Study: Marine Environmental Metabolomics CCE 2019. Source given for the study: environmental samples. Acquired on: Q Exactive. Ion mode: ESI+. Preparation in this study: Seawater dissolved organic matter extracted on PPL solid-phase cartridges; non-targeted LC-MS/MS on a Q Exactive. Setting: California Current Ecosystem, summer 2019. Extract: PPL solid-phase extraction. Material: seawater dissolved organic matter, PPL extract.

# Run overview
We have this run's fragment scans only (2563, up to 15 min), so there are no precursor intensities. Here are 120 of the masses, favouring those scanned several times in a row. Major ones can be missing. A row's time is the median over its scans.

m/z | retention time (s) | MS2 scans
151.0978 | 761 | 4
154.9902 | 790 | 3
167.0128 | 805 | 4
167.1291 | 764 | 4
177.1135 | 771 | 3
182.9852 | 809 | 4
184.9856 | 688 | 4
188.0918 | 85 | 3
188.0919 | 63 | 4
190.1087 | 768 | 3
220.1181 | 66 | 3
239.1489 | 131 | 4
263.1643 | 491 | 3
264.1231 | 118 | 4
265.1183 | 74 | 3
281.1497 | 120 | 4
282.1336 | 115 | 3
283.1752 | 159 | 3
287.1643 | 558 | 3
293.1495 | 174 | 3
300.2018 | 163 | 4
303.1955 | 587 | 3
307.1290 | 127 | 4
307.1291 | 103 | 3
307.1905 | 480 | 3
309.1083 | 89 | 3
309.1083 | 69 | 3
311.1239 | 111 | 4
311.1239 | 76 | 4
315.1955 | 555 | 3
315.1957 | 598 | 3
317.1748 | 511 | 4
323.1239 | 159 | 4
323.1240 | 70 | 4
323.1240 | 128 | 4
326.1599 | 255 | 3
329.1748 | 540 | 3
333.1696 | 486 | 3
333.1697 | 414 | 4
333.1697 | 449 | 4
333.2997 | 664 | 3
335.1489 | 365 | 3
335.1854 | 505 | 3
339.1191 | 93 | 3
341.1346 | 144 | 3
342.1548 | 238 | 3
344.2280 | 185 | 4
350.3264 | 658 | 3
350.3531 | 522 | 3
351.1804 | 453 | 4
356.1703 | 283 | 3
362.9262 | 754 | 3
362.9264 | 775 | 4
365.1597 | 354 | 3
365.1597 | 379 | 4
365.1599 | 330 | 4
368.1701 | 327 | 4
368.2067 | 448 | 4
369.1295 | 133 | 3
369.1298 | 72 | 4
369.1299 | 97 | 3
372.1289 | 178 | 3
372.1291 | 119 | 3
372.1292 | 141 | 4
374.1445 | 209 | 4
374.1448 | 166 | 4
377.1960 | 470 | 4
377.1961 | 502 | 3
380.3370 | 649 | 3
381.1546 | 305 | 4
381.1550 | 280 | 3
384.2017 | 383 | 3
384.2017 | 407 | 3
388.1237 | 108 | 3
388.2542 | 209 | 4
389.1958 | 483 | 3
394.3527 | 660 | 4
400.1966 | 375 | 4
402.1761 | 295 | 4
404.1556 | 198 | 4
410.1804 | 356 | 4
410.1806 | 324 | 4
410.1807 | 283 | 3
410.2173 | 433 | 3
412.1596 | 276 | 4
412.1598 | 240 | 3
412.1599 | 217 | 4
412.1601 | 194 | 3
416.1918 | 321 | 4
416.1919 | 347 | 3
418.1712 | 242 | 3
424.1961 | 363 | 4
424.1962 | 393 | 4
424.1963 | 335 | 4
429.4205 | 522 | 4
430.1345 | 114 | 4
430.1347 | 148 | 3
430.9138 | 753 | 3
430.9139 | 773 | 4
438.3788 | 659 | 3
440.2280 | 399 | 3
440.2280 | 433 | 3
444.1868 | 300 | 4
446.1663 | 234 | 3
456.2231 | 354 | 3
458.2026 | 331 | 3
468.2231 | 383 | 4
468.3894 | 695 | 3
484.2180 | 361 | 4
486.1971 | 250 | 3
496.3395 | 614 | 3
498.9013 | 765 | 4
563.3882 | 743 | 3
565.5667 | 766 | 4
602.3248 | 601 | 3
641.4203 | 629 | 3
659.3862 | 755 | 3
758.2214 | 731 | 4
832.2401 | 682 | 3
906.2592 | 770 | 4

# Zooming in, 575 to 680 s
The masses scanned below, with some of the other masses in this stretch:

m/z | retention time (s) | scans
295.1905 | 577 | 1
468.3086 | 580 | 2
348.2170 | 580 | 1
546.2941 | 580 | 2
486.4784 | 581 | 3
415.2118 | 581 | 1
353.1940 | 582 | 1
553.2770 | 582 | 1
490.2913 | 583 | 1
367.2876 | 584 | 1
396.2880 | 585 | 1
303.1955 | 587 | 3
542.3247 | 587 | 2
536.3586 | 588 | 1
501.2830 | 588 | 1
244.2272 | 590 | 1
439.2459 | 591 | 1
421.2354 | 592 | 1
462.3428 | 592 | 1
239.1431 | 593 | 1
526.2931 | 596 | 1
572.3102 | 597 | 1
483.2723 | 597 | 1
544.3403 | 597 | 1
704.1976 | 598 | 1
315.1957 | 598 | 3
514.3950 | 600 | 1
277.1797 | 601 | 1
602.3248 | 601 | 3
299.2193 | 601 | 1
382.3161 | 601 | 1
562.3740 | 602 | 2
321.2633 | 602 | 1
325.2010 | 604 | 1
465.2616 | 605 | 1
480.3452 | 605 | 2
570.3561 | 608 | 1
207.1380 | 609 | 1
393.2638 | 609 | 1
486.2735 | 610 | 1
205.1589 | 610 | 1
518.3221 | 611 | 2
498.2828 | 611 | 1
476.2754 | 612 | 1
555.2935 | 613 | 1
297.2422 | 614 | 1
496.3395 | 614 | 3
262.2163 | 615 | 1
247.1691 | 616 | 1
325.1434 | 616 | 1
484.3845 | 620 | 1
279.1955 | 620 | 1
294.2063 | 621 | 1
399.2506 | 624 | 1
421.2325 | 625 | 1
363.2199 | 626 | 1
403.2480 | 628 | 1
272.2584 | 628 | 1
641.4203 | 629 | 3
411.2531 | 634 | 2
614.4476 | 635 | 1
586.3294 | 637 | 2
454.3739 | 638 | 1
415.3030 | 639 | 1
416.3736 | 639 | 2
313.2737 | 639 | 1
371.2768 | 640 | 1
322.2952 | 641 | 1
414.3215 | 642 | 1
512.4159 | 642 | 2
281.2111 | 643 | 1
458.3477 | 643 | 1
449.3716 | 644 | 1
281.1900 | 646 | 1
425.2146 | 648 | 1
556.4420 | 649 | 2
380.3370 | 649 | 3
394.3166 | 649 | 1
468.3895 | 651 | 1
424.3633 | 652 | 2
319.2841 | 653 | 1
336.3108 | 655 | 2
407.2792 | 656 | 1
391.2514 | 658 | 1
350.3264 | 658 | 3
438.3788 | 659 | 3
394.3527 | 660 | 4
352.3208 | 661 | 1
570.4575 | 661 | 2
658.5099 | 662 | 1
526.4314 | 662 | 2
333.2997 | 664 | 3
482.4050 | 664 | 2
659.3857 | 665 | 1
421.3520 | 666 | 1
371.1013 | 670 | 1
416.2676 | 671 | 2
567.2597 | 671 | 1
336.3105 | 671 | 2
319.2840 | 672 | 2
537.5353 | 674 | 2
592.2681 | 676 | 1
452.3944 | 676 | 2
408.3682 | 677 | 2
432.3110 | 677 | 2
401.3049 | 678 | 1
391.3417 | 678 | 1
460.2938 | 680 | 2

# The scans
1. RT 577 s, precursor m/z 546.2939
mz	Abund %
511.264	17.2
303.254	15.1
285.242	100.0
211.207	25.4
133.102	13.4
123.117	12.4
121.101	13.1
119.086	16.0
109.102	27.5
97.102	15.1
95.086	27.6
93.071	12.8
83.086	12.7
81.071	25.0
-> Ion formula probably C23H48NO11S+.
Assigned peaks:
m/z 81.071 C6H9+
m/z 83.086 C6H11+
m/z 93.071 C7H9+
m/z 95.086 C7H11+
m/z 97.102 C7H13+
m/z 109.102 C8H13+
m/z 119.086 C9H11+
m/z 121.101 C9H13+
m/z 123.117 C9H15+
m/z 133.102 C10H13+
m/z 211.207 C14H27O+
m/z 303.254 C17H35O4+

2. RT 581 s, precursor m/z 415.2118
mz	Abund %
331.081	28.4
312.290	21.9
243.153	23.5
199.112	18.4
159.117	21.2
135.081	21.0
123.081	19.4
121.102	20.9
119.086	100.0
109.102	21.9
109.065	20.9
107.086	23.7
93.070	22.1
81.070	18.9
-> Ion C24H31O6+, likely [M+H]+ of C24H30O6; structure open.
Assigned peaks:
m/z 81.070 C6H9+
m/z 93.070 C7H9+
m/z 107.086 C8H11+
m/z 109.065 C7H9O+
m/z 109.102 C8H13+
m/z 119.086 C9H11+
m/z 121.102 C9H13+
m/z 123.081 C8H11O+
m/z 135.081 C9H11O+
m/z 159.117 C12H15+
m/z 199.112 C14H15O+

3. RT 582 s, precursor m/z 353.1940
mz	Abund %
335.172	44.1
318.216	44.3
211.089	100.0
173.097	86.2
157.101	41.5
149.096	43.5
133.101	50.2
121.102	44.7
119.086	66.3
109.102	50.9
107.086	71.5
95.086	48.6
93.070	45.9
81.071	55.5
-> Ion C17H30NaO6+, likely [M+Na]+ of C17H30O6; structure open. This ion alone may not settle the call.
Assigned peaks:
m/z 81.071 C6H9+
m/z 93.070 C7H9+
m/z 95.086 C7H11+
m/z 107.086 C8H11+
m/z 109.102 C8H13+
m/z 119.086 C9H11+
m/z 121.102 C9H13+
m/z 133.101 C10H13+
m/z 149.096 C10H13O+
m/z 157.101 C12H13+
m/z 173.097 C12H13O+

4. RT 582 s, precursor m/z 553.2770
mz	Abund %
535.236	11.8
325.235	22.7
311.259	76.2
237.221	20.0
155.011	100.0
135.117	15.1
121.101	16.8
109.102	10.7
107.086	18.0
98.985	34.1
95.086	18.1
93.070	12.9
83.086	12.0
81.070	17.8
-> Tentatively the lipid LPI 16:1 (C25H47O12P, [M+H-H2O]+).
Assigned peaks:
m/z 81.070 C6H9+
m/z 83.086 C6H11+
m/z 93.070 C7H9+
m/z 95.086 C7H11+
m/z 98.985 H4O4P+
m/z 107.086 C8H11+
m/z 109.102 C8H13+
m/z 121.101 C9H13+
m/z 135.117 C10H15+
m/z 155.011 C3H8O5P+
m/z 237.221 C16H29O+
m/z 311.259 C19H35O3+

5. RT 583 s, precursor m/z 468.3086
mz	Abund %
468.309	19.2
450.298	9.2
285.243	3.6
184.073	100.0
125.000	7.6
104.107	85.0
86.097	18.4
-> Lipid: LPC 14:0 (C22H46NO7P, [M+H]+). The spectrum gives chain length, not branching or attachment site.
Assigned peaks:
m/z 86.097 C5H12N+
m/z 104.107 C5H14NO+
m/z 125.000 C2H6O4P+
m/z 184.073 C5H15NO4P+
m/z 450.298 C22H45NO6P+ (H2O lost)
m/z 468.309 C22H47NO7P+ precursor

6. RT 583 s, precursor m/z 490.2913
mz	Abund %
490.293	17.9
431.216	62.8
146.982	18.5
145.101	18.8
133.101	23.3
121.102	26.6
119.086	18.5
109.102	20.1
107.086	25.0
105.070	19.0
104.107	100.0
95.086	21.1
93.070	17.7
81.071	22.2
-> Comes out with scan 5, and together they fit one molecule, C22H46NO7P, as [M+H]+ there and [M+Na]+ here. Likely the lipid LPC 14:0 (C22H46NO7P, [M+Na]+).
Assigned peaks:
m/z 81.071 C6H9+
m/z 93.070 C7H9+
m/z 95.086 C7H11+
m/z 104.107 C5H14NO+
m/z 105.070 C8H9+
m/z 107.086 C8H11+
m/z 109.102 C8H13+
m/z 119.086 C9H11+
m/z 121.102 C9H13+
m/z 133.101 C10H13+
m/z 146.982 C2H5NaO4P+
m/z 490.293 C22H46NNaO7P+ precursor

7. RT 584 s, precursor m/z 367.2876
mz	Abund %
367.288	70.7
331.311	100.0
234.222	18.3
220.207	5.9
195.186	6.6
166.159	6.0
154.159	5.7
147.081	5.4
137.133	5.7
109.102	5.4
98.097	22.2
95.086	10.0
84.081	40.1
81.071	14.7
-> Losses from the precursor: HCl to 331.311. Small ions: 166.159 C11H20N+, 147.081 C10H11O+, 137.133 C10H17+, 109.102 C8H13+, 98.097 C6H12N+, 95.086 C7H11+, 84.081 C5H10N+, 81.071 C6H9+. Possible markers: 84.081 (lysine or pipecolate immonium). No confident formula. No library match.

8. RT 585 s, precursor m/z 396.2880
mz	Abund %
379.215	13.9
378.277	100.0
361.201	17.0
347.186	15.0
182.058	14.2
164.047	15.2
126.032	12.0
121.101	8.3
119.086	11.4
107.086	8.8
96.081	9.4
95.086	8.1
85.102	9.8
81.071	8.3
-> Ion formula probably C26H38NO2+. A better scan would help confirm this.

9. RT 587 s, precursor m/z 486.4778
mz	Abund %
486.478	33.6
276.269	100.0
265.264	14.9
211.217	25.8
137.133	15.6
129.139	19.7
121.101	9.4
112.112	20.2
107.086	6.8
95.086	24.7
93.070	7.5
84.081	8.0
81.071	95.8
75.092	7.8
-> Ion C32H60N3+, likely [M+H]+ of C32H59N3; structure open.
Assigned peaks:
m/z 75.092 C3H11N2+
m/z 81.071 C6H9+
m/z 84.081 C5H10N+
m/z 93.070 C7H9+
m/z 95.086 C7H11+
m/z 107.086 C8H11+
m/z 112.112 C7H14N+
m/z 121.101 C9H13+
m/z 129.139 C7H17N2+
m/z 137.133 C10H17+
m/z 211.217 C13H27N2+
m/z 276.269 C19H34N+
m/z 486.478 C32H60N3+ precursor
Structure candidates for C32H59N3 [M+H]+, most likely first:
CC(C)=CCCC(C)=CCCC(C)=CCNCCCCNCCCNCC=C(C)CCC=C(C)C (in silico), p=7%
CC(C)=CCCC(C)=CCCC(C)=CCNCCCCN(CC=C(C)CCC=C(C)C)CCCN (in silico), p=3%
something else, p=90%

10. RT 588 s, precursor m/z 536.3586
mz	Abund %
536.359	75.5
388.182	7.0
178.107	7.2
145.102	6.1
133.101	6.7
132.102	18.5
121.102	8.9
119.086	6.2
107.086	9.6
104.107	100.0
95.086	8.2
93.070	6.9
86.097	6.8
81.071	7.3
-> Likely LDGCC 20:5, CCC=CCC=CCC=CCC=CCC=CCCCC(=O)OCC(O)COC(OCC[N+](C)(C)C)C(=O)[O-] or a close isomer (C30H49NO7, [M+H]+).
Assigned peaks:
m/z 81.071 C6H9+
m/z 86.097 C5H12N+
m/z 93.070 C7H9+
m/z 95.086 C7H11+
m/z 104.107 C5H14NO+
m/z 107.086 C8H11+
m/z 119.086 C9H11+
m/z 121.102 C9H13+
m/z 132.102 C6H14NO2+
m/z 133.101 C10H13+
m/z 178.107 C7H16NO4+
m/z 536.359 C30H50NO7+ precursor
Structure candidates for C30H49NO7 [M+H]+, most likely first:
LDGCC 20:5, CCC=CCC=CCC=CCC=CCC=CCCCC(=O)OCC(O)COC(OCC[N+](C)(C)C)C(=O)[O-], p=23%
something else, p=77%

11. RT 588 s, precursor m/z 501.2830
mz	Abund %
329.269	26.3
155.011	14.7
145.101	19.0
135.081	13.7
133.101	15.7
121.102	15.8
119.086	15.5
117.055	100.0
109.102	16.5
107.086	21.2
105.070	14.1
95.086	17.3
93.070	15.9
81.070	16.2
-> Tentatively the lipid LPG 16:0;O (C22H45O10P, [M+H]+).
Assigned peaks:
m/z 81.070 C6H9+
m/z 93.070 C7H9+
m/z 95.086 C7H11+
m/z 105.070 C8H9+
m/z 107.086 C8H11+
m/z 109.102 C8H13+
m/z 117.055 C5H9O3+
m/z 119.086 C9H11+
m/z 121.102 C9H13+
m/z 133.101 C10H13+
m/z 135.081 C9H11O+
m/z 155.011 C3H8O5P+
m/z 329.269 C19H37O4+ (C3H9O6P lost)

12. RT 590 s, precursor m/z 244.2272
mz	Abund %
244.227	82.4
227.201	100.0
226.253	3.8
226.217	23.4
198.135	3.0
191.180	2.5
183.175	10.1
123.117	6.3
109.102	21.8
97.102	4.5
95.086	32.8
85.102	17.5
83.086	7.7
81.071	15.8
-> Tentatively N-lauroylethanolamine, CCCCCCCCCCCC(=O)NCCO or a related isomer (C14H29NO2, [M+H]+).
Assigned peaks:
m/z 81.071 C6H9+
m/z 83.086 C6H11+ (C8H19NO2 lost)
m/z 85.102 C6H13+ (C8H17NO2 lost)
m/z 95.086 C7H11+
m/z 97.102 C7H13+ (C7H17NO2 lost)
m/z 109.102 C8H13+
m/z 123.117 C9H15+
m/z 183.175 C12H23O+ (C2H7NO lost)
m/z 226.217 C14H28NO+ (H2O lost)
m/z 227.201 C14H27O2+ (NH3 lost)
m/z 244.227 C14H30NO2+ precursor

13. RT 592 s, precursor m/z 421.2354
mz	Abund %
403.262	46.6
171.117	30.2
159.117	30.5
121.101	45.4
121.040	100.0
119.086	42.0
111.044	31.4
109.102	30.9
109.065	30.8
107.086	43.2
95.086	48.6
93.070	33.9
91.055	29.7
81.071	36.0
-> Ion formula probably C20H38O7P+. A better scan would help confirm this.
Assigned peaks:
m/z 81.071 C6H9+
m/z 91.055 C7H7+
m/z 93.070 C7H9+
m/z 95.086 C7H11+
m/z 107.086 C8H11+
m/z 109.065 C7H9O+
m/z 109.102 C8H13+
m/z 111.044 C6H7O2+
m/z 119.086 C9H11+
m/z 121.101 C9H13+
m/z 159.117 C12H15+
m/z 171.117 C13H15+

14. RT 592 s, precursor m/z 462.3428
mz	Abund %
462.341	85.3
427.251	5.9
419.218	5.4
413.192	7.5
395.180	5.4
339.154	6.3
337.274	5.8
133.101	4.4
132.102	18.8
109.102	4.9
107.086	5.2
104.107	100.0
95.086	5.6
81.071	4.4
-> Formula candidates: C24H48NO7+, score 0.57. Assuming C24H48NO7+: assigned ions: 337.274 C21H37O3+, 133.101 C10H13+, 109.102 C8H13+, 107.086 C8H11+, 95.086 C7H11+, 81.071 C6H9+. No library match.

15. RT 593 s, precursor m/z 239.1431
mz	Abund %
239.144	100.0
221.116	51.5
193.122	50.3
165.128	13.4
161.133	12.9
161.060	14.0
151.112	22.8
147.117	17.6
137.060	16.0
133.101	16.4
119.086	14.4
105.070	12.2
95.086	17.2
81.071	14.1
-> Ion formula probably C17H19O+.
Assigned peaks:
m/z 81.071 C6H9+ (C11H10O lost)
m/z 95.086 C7H11+ (C10H8O lost)
m/z 105.070 C8H9+ (C9H10O lost)
m/z 119.086 C9H11+ (C8H8O lost)
m/z 133.101 C10H13+ (C7H6O lost)
m/z 147.117 C11H15+ (C6H4O lost)
m/z 151.112 C10H15O+ (C7H4 lost)
m/z 239.144 C17H19O+ precursor

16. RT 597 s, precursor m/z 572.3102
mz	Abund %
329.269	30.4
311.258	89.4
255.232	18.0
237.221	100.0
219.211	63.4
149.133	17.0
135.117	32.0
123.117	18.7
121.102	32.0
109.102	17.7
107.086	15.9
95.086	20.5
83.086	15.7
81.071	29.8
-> Likely the lipid SQMG 16:1 (C25H46O11S, [M+NH4]+).
Assigned peaks:
m/z 81.071 C6H9+
m/z 83.086 C6H11+
m/z 95.086 C7H11+
m/z 107.086 C8H11+
m/z 109.102 C8H13+
m/z 121.102 C9H13+
m/z 123.117 C9H15+
m/z 135.117 C10H15+
m/z 149.133 C11H17+
m/z 219.211 C16H27+
m/z 237.221 C16H29O+
m/z 255.232 C16H31O2+
m/z 311.258 C19H35O3+

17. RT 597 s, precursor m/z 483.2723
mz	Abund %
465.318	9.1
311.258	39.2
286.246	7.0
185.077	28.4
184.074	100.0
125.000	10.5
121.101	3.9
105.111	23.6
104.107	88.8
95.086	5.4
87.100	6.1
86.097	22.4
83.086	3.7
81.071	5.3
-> Small ions: 104.107 C5H14NO+, 95.086 C7H11+, 86.097 C5H12N+, 81.071 C6H9+. Possible markers: 104.107 (choline). No confident formula. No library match.

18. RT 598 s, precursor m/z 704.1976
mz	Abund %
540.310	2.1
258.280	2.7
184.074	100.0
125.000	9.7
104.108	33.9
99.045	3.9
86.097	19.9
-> Small ions: 104.108 C5H14NO+, 86.097 C5H12N+. Possible markers: 104.108 (choline). No confident formula. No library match.

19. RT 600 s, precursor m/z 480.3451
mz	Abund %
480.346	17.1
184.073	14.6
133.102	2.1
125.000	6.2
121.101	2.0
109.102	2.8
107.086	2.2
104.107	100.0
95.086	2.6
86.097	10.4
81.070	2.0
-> Likely the lipid LPC O-16:1 (C24H50NO6P, [M+H]+).
Assigned peaks:
m/z 86.097 C5H12N+
m/z 104.107 C5H14NO+
m/z 125.000 C2H6O4P+
m/z 184.073 C5H15NO4P+
m/z 480.346 C24H51NO6P+ precursor

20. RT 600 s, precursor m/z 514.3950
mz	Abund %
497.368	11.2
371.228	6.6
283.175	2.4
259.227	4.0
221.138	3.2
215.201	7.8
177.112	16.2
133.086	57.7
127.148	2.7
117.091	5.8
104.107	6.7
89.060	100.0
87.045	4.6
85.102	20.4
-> [M+NH4]+ of C25H52O9; best candidate, uncertain: CCCCCCCCCOCCOCCOCCOCCOCCOCCOCCOCCO. Likely class: Organooxygen compounds.
Assigned peaks:
m/z 85.102 C6H13+
m/z 87.045 C4H7O2+
m/z 89.060 C4H9O2+
m/z 117.091 C6H13O2+
m/z 133.086 C6H13O3+
m/z 177.112 C8H17O4+
m/z 215.201 C13H27O2+
m/z 259.227 C15H31O3+
m/z 371.228 C16H35O9+ (C9H21N lost)
Structure candidates for C25H52O9 [M+NH4]+, most likely first:
CCCCCCCCCOCCOCCOCCOCCOCCOCCOCCOCCO, p=65%
something else, p=35%

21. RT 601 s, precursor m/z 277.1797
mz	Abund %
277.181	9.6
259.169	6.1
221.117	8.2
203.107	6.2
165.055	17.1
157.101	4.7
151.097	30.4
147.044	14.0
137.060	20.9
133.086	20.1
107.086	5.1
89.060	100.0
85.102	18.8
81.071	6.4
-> Ion C17H25O3+, likely [M+H]+ of C17H24O3; structure open.
Assigned peaks:
m/z 81.071 C6H9+ (C11H16O3 lost)
m/z 85.102 C6H13+ (C11H12O3 lost)
m/z 107.086 C8H11+ (C9H14O3 lost)
m/z 137.060 C8H9O2+ (C9H16O lost)
m/z 147.044 C9H7O2+ (C8H18O lost)
m/z 157.101 C12H13+ (C5H12O3 lost)
m/z 165.055 C9H9O3+ (C8H16 lost)
m/z 203.107 C13H15O2+ (C4H10O lost)
m/z 221.117 C13H17O3+ (C4H8 lost)
m/z 277.181 C17H25O3+ precursor

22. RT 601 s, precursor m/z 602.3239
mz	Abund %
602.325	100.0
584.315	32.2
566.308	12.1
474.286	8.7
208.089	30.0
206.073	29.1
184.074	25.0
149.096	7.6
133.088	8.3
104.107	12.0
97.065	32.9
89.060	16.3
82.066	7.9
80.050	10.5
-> Losses from the precursor: H2O to 584.315. Formula candidates: C33H49NO7P+, score 0.85. Assuming C33H49NO7P+: fragment formulas: 584.315 C33H47NO6P+, 184.074 C5H15NO4P+, 149.096 C10H13O+, 104.107 C5H14NO+, 97.065 C6H9O+, 82.066 C5H8N+, 80.050 C5H6N+. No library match.

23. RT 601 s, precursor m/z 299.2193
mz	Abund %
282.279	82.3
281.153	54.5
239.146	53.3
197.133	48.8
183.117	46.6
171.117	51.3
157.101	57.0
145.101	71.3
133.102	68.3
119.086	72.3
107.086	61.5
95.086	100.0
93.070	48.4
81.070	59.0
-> Ion formula C15H32NaO4+; adduct and structure open. This ion alone may not settle the call.

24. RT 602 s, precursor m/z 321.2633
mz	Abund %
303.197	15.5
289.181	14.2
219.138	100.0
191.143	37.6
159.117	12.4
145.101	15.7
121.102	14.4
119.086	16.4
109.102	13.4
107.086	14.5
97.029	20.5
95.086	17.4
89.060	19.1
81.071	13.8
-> Ion C17H37O5+, likely [M+H]+ of C17H36O5; structure open. A better scan would help confirm this.
Assigned peaks:
m/z 81.071 C6H9+
m/z 95.086 C7H11+
m/z 97.029 C5H5O2+
m/z 107.086 C8H11+
m/z 109.102 C8H13+
m/z 119.086 C9H11+
m/z 121.102 C9H13+
m/z 159.117 C12H15+
Structure candidates for C17H36O5 [M+H]+, most likely first:
2-[2-[2-(2-nonoxyethoxy)ethoxy]ethoxy]ethanol, CCCCCCCCCOCCOCCOCCOCCO, p=24%
something else, p=76%

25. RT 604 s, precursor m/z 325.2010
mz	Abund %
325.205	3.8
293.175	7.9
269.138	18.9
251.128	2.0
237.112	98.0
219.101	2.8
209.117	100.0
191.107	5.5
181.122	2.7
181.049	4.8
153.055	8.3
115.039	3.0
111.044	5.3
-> Ion C18H29O5+, likely [M+H]+ of C18H28O5; structure open.
Assigned peaks:
m/z 111.044 C6H7O2+
m/z 153.055 C8H9O3+ (C10H20O2 lost)
m/z 181.049 C9H9O4+ (C9H20O lost)
m/z 191.107 C12H15O2+ (C6H14O3 lost)
m/z 209.117 C12H17O3+ (C6H12O2 lost)
m/z 237.112 C13H17O4+ (C5H12O lost)
m/z 293.175 C17H25O4+ (CH4O lost)
m/z 325.205 C18H29O5+ precursor

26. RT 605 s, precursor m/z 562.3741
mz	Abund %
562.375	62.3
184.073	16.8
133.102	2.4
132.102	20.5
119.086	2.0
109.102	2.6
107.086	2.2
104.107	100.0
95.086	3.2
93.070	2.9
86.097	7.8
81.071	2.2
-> Tentatively LDGCC 22:6, CCC=CCC=CCC=CCC=CCC=CCC=CCCC(=O)OCC(O)COC(OCC[N+](C)(C)C)C(=O)[O-] or a related isomer (C32H51NO7, [M+H]+).
Assigned peaks:
m/z 86.097 C5H12N+
m/z 104.107 C5H14NO+
m/z 132.102 C6H14NO2+
m/z 562.375 C32H52NO7+ precursor

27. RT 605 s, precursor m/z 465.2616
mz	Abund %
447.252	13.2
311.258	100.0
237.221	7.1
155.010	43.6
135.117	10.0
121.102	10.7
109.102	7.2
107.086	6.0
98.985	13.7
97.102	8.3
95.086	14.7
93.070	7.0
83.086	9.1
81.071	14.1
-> Ion formula probably C22H42O8P+.
Assigned peaks:
m/z 81.071 C6H9+
m/z 83.086 C6H11+
m/z 93.070 C7H9+
m/z 95.086 C7H11+
m/z 97.102 C7H13+
m/z 98.985 H4O4P+
m/z 107.086 C8H11+
m/z 109.102 C8H13+
m/z 121.102 C9H13+
m/z 135.117 C10H15+
m/z 155.010 C3H8O5P+
m/z 237.221 C16H29O+
m/z 311.258 C19H35O3+ (C3H7O5P lost)
m/z 447.252 C22H40O7P+ (H2O lost)

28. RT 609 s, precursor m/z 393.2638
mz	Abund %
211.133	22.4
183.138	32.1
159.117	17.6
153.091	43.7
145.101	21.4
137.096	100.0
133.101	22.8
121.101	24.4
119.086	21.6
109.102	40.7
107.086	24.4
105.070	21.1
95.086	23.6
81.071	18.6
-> Ion C23H37O5+, likely [M+H]+ of C23H36O5; structure open. A better scan would help confirm this.
Assigned peaks:
m/z 81.071 C6H9+
m/z 95.086 C7H11+
m/z 105.070 C8H9+
m/z 107.086 C8H11+
m/z 109.102 C8H13+
m/z 119.086 C9H11+
m/z 121.101 C9H13+
m/z 133.101 C10H13+
m/z 137.096 C9H13O+
m/z 153.091 C9H13O2+
m/z 159.117 C12H15+
m/z 183.138 C11H19O2+
m/z 211.133 C12H19O3+ (C11H18O2 lost)
Structure candidates for C23H36O5 [M+H]+, most likely first:
CC1=C2C(O)C(=O)C3(C)C(C)CC4OCC4(C)C3C(C)C(O)(CC1O)C2(C)C, p=6%
CC1=C2C(C)C(=O)C3(C)C(O)CC4OCC4(C)C3C(C)C(O)(CC1O)C2(C)C, p=4%
something else, p=90%

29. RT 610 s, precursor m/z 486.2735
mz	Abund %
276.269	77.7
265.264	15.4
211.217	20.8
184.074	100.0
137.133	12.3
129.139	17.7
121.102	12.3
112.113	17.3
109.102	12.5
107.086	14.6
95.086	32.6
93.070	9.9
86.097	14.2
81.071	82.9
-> Small ions: 137.133 C10H17+, 129.139 C7H17N2+, 121.102 C9H13+, 112.113 C7H14N+, 109.102 C8H13+, 107.086 C8H11+, 95.086 C7H11+, 93.070 C7H9+, 86.097 C5H12N+, 81.071 C6H9+. No confident formula. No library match.

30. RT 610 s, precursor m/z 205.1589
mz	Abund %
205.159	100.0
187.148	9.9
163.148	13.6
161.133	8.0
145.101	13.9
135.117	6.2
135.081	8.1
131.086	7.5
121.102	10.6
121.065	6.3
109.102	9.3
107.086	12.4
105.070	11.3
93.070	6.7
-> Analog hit: 5-hydroxyculmorin | CC1(C)C(O)CCC2(C)C3C(O)CC2(C)C(O)C31 | [M+H-2H2O]+ | delta -14.0157 | -CH2. (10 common, 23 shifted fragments) That gives C14H21O+.
Assigned peaks:
m/z 93.070 C7H9+ (C7H12O lost)
m/z 105.070 C8H9+ (C6H12O lost)
m/z 107.086 C8H11+ (C6H10O lost)
m/z 109.102 C8H13+ (C6H8O lost)
m/z 121.065 C8H9O+ (C6H12 lost)
m/z 121.102 C9H13+ (C5H8O lost)
m/z 131.086 C10H11+ (C4H10O lost)
m/z 135.081 C9H11O+ (C5H10 lost)
m/z 135.117 C10H15+ (C4H6O lost)
m/z 161.133 C12H17+ (C2H4O lost)
m/z 163.148 C12H19+ (C2H2O lost)
m/z 187.148 C14H19+ (H2O lost)
m/z 205.159 C14H21O+ precursor

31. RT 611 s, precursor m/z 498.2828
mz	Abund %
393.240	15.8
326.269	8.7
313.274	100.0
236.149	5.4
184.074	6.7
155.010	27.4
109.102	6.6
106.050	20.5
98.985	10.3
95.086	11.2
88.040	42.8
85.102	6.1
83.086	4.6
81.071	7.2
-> Tentatively the lipid LPS 16:0 (C22H44NO9P, [M+H]+).
Assigned peaks:
m/z 81.071 C6H9+
m/z 83.086 C6H11+
m/z 85.102 C6H13+
m/z 88.040 C3H6NO2+
m/z 95.086 C7H11+
m/z 98.985 H4O4P+
m/z 106.050 C3H8NO3+
m/z 109.102 C8H13+
m/z 155.010 C3H8O5P+
m/z 184.074 C5H15NO4P+
m/z 236.149 C10H22NO5+
m/z 313.274 C19H37O3+ (C3H8NO6P lost)
m/z 393.240 C19H38O6P+ (C3H7NO3 lost)

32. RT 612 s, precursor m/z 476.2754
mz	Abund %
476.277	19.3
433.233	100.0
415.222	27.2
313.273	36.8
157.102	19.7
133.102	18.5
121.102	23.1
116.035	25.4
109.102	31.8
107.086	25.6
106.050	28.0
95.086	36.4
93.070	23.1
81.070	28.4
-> Tentatively the lipid LPE 16:0 (C21H44NO7P, [M+Na]+). This ion alone may not settle the call.
Assigned peaks:
m/z 81.070 C6H9+
m/z 93.070 C7H9+
m/z 95.086 C7H11+
m/z 106.050 C3H8NO3+
m/z 107.086 C8H11+
m/z 109.102 C8H13+
m/z 116.035 C4H6NO3+
m/z 121.102 C9H13+
m/z 133.102 C10H13+
m/z 157.102 C12H13+
m/z 433.233 C19H39NaO7P+ (C2H5N lost)
m/z 476.277 C21H44NNaO7P+ precursor

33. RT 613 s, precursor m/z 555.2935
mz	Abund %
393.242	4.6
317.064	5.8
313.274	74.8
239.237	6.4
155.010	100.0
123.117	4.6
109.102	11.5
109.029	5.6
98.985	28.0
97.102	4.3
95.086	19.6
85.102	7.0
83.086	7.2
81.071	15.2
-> Likely the lipid LPI 16:0 (C25H49O12P, [M+H-H2O]+).
Assigned peaks:
m/z 81.071 C6H9+
m/z 83.086 C6H11+
m/z 85.102 C6H13+
m/z 95.086 C7H11+
m/z 97.102 C7H13+
m/z 98.985 H4O4P+
m/z 109.029 C6H5O2+
m/z 109.102 C8H13+
m/z 123.117 C9H15+
m/z 155.010 C3H8O5P+
m/z 239.237 C16H31O+
m/z 313.274 C19H37O3+
m/z 317.064 C9H18O10P+
m/z 393.242 C19H38O6P+ (C6H10O5 lost)

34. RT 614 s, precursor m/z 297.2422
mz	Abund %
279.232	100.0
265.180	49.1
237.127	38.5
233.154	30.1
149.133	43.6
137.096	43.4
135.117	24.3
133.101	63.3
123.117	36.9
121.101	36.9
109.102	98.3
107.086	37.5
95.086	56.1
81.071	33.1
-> Ion C18H33O3+, likely [M+H]+ of C18H32O3; structure open.
Assigned peaks:
m/z 81.071 C6H9+
m/z 95.086 C7H11+
m/z 107.086 C8H11+ (C10H22O3 lost)
m/z 109.102 C8H13+ (C10H20O3 lost)
m/z 121.101 C9H13+ (C9H20O3 lost)
m/z 123.117 C9H15+ (C9H18O3 lost)
m/z 133.101 C10H13+
m/z 135.117 C10H15+ (C8H18O3 lost)
m/z 137.096 C9H13O+ (C9H20O2 lost)
m/z 149.133 C11H17+ (C7H16O3 lost)

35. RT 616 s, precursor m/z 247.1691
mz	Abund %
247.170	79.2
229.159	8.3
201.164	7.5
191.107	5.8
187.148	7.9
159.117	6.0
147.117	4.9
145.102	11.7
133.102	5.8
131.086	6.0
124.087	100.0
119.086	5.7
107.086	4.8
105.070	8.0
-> Ion formula C16H23O2+; adduct and structure open.

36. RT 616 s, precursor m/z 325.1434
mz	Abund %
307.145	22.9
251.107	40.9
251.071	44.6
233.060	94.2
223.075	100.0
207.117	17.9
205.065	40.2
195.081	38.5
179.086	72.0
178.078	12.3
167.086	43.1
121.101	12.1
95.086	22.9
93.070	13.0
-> Ion C20H21O4+, likely [M+H]+ of C20H20O4; structure open.
Assigned peaks:
m/z 93.070 C7H9+
m/z 95.086 C7H11+
m/z 121.101 C9H13+
m/z 167.086 C13H11+ (C7H10O4 lost)
m/z 178.078 C14H10+•
m/z 179.086 C14H11+ (C6H10O4 lost)
m/z 195.081 C14H11O+ (C6H10O3 lost)
m/z 205.065 C15H9O+ (C5H12O3 lost)
m/z 207.117 C16H15+ (C4H6O4 lost)
m/z 223.075 C15H11O2+ (C5H10O2 lost)
m/z 251.071 C16H11O3+ (C4H10O lost)
m/z 251.107 C17H15O2+ (C3H6O2 lost)

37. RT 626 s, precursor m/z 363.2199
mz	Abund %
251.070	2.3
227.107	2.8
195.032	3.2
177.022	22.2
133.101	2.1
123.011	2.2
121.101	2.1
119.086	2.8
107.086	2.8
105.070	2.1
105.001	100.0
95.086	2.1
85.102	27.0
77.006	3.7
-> Ion C18H35O5S+, likely [M+H]+ of C18H34O5S; structure open.
Assigned peaks:
m/z 85.102 C6H13+
m/z 105.001 C3H5O2S+
m/z 177.022 C6H9O4S+ (C12H26O lost)
Structure candidates for C18H34O5S [M+H]+, most likely first:
CCCCCCCCCCCCOC(=O)CCS(=O)CCC(=O)O (in silico), p=12%
something else, p=88%

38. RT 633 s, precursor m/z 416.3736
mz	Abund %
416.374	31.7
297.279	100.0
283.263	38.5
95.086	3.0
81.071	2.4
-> Ion formula C24H50NO4+; adduct and structure open.
Assigned peaks:
m/z 283.263 C18H35O2+ (C6H15NO2 lost)
m/z 297.279 C19H37O2+ (C5H13NO2 lost)
m/z 416.374 C24H50NO4+ precursor

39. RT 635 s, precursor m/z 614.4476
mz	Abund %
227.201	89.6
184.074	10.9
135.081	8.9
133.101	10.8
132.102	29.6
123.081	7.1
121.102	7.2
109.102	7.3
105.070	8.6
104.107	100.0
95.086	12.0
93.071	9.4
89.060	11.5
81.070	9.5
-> Ion formula C30H64NO11+; adduct and structure open.
Assigned peaks:
m/z 81.070 C6H9+
m/z 89.060 C4H9O2+
m/z 93.071 C7H9+
m/z 95.086 C7H11+
m/z 105.070 C8H9+
m/z 109.102 C8H13+
m/z 121.102 C9H13+
m/z 123.081 C8H11O+
m/z 133.101 C10H13+
m/z 135.081 C9H11O+
m/z 227.201 C14H27O2+

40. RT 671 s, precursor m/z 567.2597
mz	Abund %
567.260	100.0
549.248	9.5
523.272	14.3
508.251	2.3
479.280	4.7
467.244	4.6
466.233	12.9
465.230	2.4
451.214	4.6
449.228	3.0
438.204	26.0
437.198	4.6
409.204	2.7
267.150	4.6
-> C26H32FN10O4+ fits the precursor's mass; [M+H]+ of C26H31FN10O4. Structure not assigned.
Assigned peaks:
m/z 437.198 C20H22FN10O+ (C6H10O3 lost)
m/z 438.204 C25H24N7O+
m/z 449.228 C22H27N9O2+•
m/z 451.214 C21H24FN10O+ (C5H8O3 lost)
m/z 479.280 C24H32FN10+ (C2O4 lost)
m/z 523.272 C25H32FN10O2+ (CO2 lost)
m/z 549.248 C26H30FN10O3+ (H2O lost)
m/z 567.260 C26H32FN10O4+ precursor

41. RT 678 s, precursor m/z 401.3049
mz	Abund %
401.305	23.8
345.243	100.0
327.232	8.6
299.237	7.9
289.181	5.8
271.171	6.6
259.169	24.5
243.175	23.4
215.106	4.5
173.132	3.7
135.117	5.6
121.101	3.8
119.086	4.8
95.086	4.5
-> Ion formula C26H41O3+; adduct and structure open.
Assigned peaks:
m/z 95.086 C7H11+
m/z 119.086 C9H11+
m/z 135.117 C10H15+
m/z 215.106 C14H15O2+ (C12H26O lost)
m/z 243.175 C17H23O+ (C9H18O2 lost)
m/z 259.169 C17H23O2+ (C9H18O lost)
m/z 271.171 C18H23O2+ (C8H18O lost)
m/z 289.181 C18H25O3+ (C8H16 lost)
m/z 327.232 C22H31O2+ (C4H10O lost)
m/z 345.243 C22H33O3+ (C4H8 lost)
m/z 401.305 C26H41O3+ precursor

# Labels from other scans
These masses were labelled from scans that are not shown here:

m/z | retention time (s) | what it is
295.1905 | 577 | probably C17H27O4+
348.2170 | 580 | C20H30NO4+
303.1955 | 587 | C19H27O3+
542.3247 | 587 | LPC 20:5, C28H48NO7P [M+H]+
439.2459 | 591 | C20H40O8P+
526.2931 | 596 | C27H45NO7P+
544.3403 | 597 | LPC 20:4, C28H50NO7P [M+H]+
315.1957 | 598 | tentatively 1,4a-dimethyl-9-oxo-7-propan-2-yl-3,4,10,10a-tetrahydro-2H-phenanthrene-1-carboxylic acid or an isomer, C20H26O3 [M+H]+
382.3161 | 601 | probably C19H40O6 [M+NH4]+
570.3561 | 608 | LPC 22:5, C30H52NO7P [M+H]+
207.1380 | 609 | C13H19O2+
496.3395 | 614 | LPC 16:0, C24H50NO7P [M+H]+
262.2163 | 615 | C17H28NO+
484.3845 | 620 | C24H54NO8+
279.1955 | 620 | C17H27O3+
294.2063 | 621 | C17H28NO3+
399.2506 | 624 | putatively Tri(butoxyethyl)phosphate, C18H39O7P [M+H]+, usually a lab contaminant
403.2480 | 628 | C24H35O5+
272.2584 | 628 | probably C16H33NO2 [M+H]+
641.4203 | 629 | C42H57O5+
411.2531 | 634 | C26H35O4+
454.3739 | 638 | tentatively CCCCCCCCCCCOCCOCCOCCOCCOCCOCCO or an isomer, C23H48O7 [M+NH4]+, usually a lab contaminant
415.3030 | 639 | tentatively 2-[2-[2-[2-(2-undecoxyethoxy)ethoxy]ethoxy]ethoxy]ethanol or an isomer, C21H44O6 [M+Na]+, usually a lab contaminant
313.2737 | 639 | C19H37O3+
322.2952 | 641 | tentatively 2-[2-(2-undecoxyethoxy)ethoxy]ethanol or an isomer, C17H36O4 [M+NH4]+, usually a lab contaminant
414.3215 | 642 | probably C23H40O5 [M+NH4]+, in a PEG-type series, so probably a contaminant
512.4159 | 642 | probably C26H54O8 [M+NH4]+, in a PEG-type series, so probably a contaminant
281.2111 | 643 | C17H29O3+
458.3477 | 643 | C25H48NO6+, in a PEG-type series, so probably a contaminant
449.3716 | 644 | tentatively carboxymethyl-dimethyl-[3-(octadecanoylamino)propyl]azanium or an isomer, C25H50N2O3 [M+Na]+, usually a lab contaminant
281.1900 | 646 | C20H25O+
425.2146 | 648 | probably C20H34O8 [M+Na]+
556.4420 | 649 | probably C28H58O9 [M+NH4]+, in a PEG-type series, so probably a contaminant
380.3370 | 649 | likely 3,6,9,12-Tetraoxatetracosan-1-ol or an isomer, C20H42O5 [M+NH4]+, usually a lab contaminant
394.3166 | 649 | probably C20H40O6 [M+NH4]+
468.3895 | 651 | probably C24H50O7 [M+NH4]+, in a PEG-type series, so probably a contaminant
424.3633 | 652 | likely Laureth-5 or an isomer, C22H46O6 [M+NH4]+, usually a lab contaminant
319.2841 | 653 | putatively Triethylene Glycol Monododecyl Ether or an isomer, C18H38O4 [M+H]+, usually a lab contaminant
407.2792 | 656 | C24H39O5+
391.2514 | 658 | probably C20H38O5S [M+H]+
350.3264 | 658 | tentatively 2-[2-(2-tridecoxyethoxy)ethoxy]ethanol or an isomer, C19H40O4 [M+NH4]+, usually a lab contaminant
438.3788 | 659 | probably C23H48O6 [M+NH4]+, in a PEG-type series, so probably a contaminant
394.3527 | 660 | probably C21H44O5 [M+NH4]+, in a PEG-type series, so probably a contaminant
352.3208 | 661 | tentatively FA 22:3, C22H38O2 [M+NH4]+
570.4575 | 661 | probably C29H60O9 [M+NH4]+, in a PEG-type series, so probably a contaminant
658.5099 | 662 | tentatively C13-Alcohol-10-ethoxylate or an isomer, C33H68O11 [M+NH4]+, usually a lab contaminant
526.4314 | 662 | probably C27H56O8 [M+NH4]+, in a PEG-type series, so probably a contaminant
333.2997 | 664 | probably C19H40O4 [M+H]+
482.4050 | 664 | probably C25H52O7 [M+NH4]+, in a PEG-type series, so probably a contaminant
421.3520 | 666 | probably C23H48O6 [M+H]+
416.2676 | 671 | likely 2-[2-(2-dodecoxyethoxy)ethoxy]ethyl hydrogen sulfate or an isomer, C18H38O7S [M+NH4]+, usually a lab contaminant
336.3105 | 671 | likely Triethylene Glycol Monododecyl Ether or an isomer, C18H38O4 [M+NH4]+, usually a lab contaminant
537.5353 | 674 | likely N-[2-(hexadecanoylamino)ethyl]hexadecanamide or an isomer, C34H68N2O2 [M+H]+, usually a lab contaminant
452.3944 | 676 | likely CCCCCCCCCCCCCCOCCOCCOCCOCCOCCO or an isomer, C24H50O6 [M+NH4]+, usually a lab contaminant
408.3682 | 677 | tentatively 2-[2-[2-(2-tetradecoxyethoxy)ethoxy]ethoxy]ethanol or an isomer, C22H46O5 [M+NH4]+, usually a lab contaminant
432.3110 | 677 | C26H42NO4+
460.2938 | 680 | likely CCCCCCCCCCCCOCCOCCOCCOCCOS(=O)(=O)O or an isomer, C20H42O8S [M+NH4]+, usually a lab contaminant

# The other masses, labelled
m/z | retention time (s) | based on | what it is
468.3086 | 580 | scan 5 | LPC 14:0, C22H46NO7P [M+H]+
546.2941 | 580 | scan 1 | tentatively C23H48NO11S+
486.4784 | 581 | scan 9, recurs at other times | probably C32H59N3 [M+H]+ (perhaps background, or a peak's tail)
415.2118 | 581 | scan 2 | probably C24H30O6 [M+H]+
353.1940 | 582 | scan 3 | probably C17H30O6 [M+Na]+
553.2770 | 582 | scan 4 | tentatively LPI 16:1, C25H47O12P [M+H-H2O]+
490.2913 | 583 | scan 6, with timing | probably [M+Na]+ of the molecule that gives 468.3086 (LPC 14:0)
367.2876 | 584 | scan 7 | no label
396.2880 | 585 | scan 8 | tentatively C26H38NO2+
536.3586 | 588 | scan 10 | likely LDGCC 20:5 or an isomer, C30H49NO7 [M+H]+
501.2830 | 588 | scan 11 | tentatively LPG 16:0;O, C22H45O10P [M+H]+
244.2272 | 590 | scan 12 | tentatively N-lauroylethanolamine or an isomer, C14H29NO2 [M+H]+
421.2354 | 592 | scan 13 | tentatively C20H38O7P+
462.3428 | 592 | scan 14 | no label
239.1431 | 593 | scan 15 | tentatively C17H19O+
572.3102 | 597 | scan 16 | likely SQMG 16:1, C25H46O11S [M+NH4]+
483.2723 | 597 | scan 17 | no label
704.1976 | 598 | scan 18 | no label
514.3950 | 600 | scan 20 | tentatively CCCCCCCCCOCCOCCOCCOCCOCCOCCOCCOCCO, C25H52O9 [M+NH4]+, usually a lab contaminant
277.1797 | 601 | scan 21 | probably C17H24O3 [M+H]+
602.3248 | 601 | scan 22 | no label
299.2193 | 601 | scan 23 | probably C15H32NaO4+
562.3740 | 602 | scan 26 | tentatively LDGCC 22:6 or an isomer, C32H51NO7 [M+H]+
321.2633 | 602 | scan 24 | probably C17H36O5 [M+H]+
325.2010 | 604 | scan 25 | probably C18H28O5 [M+H]+
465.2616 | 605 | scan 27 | tentatively C22H42O8P+
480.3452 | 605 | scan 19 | likely LPC O-16:1, C24H50NO6P [M+H]+
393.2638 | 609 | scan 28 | probably C23H36O5 [M+H]+
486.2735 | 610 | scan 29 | no label
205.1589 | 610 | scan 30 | C14H21O+
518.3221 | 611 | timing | probably [M+Na]+ of the molecule that gives 496.3395 (LPC 16:0)
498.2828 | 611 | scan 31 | tentatively LPS 16:0, C22H44NO9P [M+H]+
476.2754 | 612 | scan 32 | tentatively LPE 16:0, C21H44NO7P [M+Na]+
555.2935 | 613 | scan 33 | likely LPI 16:0, C25H49O12P [M+H-H2O]+
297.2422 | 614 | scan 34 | probably C18H32O3 [M+H]+
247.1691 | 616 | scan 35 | probably C16H23O2+
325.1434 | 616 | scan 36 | probably C20H20O4 [M+H]+
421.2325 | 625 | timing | probably [M+Na]+ of the molecule that gives 399.2506 (putatively Tri(butoxyethyl)phosphate), usually a lab contaminant
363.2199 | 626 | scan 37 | probably C18H34O5S [M+H]+
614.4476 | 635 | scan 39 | C30H64NO11+
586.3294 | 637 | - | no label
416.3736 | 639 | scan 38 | C24H50NO4+
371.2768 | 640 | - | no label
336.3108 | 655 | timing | probably [M+NH4]+ of the molecule that gives 319.2841 (putatively Triethylene Glycol Monododecyl Ether or an isomer), usually a lab contaminant
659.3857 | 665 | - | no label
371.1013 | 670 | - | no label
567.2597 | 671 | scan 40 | probably C26H31FN10O4 [M+H]+
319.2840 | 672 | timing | probably [M+H]+ of the molecule that gives 336.3105 (likely Triethylene Glycol Monododecyl Ether or an isomer), usually a lab contaminant
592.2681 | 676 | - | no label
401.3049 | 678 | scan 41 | C26H41O3+
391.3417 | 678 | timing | probably [M+H]+ of the molecule that gives 408.3682 (C22H46O5), usually a lab contaminant

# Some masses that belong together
- At 580 s, 2 masses probably come from one molecule, LPC 14:0 (C22H46NO7P): 468.3086 [M+H]+ and 490.2913 [M+Na]+.
- At 614 s, 2 masses probably come from one molecule, LPC 16:0 (C24H50NO7P): 496.3395 [M+H]+ and 518.3221 [M+Na]+.
- At 624 s, 2 masses probably come from one molecule, putatively Tri(butoxyethyl)phosphate (C18H39O7P), usually a lab contaminant: 399.2506 [M+H]+ and 421.2325 [M+Na]+.
- At 653 s, 2 masses probably come from one molecule, putatively Triethylene Glycol Monododecyl Ether or an isomer (C18H38O4), usually a lab contaminant: 319.2841 [M+H]+ and 336.3108 [M+NH4]+.
- At 671 s, 2 masses probably come from one molecule, likely Triethylene Glycol Monododecyl Ether or an isomer (C18H38O4), usually a lab contaminant: 336.3105 [M+NH4]+ and 319.2840 [M+H]+.
- At 677 s, 2 masses probably come from one molecule, tentatively 2-[2-[2-(2-tetradecoxyethoxy)ethoxy]ethoxy]ethanol or an isomer (C22H46O5), usually a lab contaminant: 408.3682 [M+NH4]+ and 391.3417 [M+H]+.